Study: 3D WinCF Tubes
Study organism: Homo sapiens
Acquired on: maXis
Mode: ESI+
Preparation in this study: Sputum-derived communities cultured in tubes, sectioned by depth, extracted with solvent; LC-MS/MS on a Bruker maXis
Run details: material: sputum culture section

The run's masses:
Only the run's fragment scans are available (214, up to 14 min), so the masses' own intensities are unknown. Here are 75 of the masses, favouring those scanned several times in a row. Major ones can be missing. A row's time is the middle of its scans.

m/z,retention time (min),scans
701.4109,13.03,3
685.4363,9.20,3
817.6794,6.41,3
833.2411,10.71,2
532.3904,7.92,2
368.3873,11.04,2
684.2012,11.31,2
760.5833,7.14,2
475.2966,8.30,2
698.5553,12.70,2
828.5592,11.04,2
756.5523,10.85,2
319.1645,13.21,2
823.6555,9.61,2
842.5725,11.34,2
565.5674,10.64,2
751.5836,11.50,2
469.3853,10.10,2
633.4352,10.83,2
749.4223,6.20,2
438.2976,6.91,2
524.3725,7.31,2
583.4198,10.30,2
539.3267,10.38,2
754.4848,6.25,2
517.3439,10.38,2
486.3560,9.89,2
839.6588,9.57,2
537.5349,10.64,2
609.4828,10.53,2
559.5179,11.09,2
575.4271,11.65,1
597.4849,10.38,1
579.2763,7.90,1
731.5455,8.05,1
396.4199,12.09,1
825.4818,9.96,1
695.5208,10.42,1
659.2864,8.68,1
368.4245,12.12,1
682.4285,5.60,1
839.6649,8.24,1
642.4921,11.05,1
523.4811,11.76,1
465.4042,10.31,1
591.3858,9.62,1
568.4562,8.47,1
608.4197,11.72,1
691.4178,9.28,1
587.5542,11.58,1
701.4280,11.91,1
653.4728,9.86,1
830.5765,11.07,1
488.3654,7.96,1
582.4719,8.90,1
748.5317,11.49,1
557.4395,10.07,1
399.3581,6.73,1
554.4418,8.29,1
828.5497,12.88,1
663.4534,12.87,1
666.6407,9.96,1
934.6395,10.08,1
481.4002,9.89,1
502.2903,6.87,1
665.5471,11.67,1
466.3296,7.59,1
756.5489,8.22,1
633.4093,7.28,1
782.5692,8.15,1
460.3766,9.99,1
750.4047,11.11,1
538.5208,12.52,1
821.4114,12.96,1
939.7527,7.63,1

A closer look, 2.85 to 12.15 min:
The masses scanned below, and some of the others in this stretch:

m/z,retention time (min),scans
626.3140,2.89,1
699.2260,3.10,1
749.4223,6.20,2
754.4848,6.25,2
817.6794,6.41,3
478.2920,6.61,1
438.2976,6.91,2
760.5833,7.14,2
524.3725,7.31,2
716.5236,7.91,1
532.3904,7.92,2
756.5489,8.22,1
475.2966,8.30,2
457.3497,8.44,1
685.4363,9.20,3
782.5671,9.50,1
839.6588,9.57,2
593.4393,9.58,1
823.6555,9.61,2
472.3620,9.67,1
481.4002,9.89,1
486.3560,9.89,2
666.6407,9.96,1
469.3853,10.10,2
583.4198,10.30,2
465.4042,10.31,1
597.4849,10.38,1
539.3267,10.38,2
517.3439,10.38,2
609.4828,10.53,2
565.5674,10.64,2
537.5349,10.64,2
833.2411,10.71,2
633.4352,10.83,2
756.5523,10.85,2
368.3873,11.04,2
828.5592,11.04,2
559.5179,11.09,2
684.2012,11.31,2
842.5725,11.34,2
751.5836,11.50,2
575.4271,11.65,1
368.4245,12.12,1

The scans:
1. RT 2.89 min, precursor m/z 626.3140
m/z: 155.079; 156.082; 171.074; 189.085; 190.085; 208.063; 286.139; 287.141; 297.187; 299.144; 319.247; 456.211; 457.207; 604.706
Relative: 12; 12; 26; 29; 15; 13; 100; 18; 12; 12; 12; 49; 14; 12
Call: Ion formula probably C27H44N7O10+. This spectrum alone may not be enough to confirm it. (p = 0.63).
Ranked candidates for C27H43N7O10 [M+H]+:
- 0.10 CC(C)C(N)C(=O)NCC(=O)N1CCCC1C(=O)N1CC(O)CC1C(=O)NCC(=O)N1CCCC1C(=O)NC(CO)C(=O)O (in silico)
- 0.90 not listed
Fragment ions:
- m/z 457.207 C22H33O10+
- m/z 190.085 C11H12NO2+
- m/z 189.085 C7H13N2O4+

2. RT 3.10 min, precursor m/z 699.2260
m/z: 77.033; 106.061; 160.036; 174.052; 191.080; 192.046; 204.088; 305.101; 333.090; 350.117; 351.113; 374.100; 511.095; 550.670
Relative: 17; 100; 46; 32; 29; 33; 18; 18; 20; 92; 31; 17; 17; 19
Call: Ion formula probably C32H39N6O8S2+. (p = 0.74).
Fragment ions:
- m/z 191.080 C10H11N2O2+

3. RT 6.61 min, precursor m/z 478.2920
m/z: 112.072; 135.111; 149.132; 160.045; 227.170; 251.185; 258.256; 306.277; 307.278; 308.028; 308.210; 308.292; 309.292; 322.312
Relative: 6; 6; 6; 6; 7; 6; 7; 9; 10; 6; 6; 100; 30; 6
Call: Likely the lipid LPE 18:2 (C23H44NO7P, [M+H]+). This scan alone may not settle the call. (p = 0.74).
Fragment ions:
- m/z 308.292 C20H38NO+
- m/z 306.277 C20H36NO+
- m/z 149.132 C11H17+

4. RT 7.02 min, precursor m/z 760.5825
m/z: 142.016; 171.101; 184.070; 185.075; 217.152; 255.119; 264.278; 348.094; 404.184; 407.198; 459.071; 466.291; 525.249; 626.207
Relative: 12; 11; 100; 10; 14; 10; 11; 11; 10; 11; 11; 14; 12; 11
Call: Ion formula probably C42H83NO8P+.

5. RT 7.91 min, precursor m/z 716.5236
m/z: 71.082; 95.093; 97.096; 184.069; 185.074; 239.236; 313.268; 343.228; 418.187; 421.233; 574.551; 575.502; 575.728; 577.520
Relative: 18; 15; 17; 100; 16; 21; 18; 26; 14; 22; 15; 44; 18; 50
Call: Ion formula probably C39H75NO8P+.

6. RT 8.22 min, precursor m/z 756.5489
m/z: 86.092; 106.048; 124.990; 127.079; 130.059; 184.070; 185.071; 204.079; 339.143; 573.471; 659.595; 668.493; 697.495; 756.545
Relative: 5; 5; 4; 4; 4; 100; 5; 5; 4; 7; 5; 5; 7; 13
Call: Ion formula probably C42H79NO8P+.

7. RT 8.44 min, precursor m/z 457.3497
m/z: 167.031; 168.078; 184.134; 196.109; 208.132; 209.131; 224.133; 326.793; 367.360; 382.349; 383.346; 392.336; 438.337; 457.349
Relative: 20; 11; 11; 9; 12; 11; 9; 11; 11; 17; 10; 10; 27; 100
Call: Mass differences fit C2H2O3 to 383.346.

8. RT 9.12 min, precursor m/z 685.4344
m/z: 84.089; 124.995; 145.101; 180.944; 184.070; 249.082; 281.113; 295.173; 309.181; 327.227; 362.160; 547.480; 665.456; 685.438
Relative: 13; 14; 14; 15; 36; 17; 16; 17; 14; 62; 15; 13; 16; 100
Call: Low-mass fragments fit 145.101 C11H13+.

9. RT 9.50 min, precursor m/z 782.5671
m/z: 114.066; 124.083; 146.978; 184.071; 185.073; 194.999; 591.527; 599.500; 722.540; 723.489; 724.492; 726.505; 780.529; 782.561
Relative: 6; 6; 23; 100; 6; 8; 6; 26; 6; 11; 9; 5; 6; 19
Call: Ion formula probably C44H81NO8P+.

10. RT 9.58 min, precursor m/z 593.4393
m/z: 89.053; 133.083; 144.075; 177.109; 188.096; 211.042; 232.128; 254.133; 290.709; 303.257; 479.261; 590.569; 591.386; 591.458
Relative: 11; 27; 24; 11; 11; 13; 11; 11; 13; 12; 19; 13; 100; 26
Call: Low-mass fragments fit 144.075 C5H10N3O2+.

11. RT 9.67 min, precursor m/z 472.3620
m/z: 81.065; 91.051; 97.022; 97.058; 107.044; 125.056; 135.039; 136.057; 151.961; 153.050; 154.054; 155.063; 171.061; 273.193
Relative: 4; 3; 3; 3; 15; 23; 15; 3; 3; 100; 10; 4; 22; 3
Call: Ion formula probably C26H50NO6+. This scan alone may not settle the call. Much of the strong signal is not assigned to this ion.

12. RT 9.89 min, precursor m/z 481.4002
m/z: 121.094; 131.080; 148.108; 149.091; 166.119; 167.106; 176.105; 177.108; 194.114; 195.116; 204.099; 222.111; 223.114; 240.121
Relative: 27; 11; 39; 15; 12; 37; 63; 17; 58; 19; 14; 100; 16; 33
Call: Ion formula probably C28H53N2O4+. Another ion of the same compound would help confirm this. (p = 0.66).
Fragment ions:
- m/z 240.121 C12H18NO4+
- m/z 222.111 C12H16NO3+
- m/z 167.106 C10H15O2+
- m/z 149.091 C5H13N2O3+
- m/z 131.080 C5H11N2O2+

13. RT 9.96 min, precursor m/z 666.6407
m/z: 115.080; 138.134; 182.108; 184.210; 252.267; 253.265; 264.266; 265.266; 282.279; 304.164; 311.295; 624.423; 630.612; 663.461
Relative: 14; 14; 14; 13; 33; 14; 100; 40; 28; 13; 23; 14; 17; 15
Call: Likely the lipid Cer 42:1;O3 (C42H83NO4, [M+H]+). Much of the strong signal is not assigned to this ion.

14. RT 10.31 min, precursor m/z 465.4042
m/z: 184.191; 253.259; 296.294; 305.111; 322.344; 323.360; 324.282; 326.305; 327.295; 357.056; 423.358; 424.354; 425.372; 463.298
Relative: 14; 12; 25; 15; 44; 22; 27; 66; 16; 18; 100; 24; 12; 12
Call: Candidate ion formulas, none certain: C28H53N2O3+, score 0.24. Mass differences fit C3H6 to 423.358.

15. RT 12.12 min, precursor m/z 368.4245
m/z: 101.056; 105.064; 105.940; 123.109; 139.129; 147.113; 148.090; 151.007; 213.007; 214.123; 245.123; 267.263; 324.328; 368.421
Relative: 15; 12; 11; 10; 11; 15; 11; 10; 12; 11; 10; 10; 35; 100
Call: Ion formula probably C25H54N+. Much of the strong signal is not assigned to this ion.

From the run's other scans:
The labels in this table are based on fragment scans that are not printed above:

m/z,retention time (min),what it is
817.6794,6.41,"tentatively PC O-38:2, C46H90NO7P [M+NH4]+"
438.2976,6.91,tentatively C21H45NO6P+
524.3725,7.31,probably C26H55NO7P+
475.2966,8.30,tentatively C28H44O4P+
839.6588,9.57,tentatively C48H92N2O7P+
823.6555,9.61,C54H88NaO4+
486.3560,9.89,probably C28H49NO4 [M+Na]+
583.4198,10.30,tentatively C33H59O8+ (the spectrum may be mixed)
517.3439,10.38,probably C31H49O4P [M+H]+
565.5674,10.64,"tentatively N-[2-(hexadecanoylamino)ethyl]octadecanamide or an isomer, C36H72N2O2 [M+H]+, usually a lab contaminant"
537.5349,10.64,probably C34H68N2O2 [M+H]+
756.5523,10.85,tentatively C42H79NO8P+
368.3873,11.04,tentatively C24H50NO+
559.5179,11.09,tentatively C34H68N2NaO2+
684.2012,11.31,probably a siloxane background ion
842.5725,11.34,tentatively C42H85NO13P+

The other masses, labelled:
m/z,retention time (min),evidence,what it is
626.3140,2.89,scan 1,tentatively C27H44N7O10+
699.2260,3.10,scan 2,tentatively C32H39N6O8S2+
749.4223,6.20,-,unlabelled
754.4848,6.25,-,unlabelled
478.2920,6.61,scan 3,"likely LPE 18:2, C23H44NO7P [M+H]+"
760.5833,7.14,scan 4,tentatively C42H83NO8P+
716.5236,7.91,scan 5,tentatively C39H75NO8P+
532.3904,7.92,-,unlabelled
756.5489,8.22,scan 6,tentatively C42H79NO8P+
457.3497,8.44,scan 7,unlabelled
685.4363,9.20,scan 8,unlabelled
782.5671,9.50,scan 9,tentatively C44H81NO8P+
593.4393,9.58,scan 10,unlabelled
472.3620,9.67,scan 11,tentatively C26H50NO6+ (the spectrum may be mixed)
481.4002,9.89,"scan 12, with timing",probably [M+NH4]+ of the molecule that gives 486.3560 (C28H49NO4)
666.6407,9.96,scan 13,"likely Cer 42:1;O3, C42H83NO4 [M+H]+ (the spectrum may be mixed)"
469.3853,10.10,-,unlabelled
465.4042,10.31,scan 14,unlabelled
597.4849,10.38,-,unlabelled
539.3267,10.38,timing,probably [M+Na]+ of the molecule that gives 517.3439 (C31H49O4P)
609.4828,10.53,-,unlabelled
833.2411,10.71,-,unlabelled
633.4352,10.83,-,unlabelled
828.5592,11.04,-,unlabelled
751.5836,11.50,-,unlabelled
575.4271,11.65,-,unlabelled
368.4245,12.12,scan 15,tentatively C25H54N+ (the spectrum may be mixed)

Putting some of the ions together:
- At 9.89 min, 2 masses probably come from one molecule, C28H49NO4: 486.3560 [M+Na]+ and 481.4002 [M+NH4]+.
- At 10.38 min, 2 masses probably come from one molecule, C31H49O4P: 517.3439 [M+H]+ and 539.3267 [M+Na]+.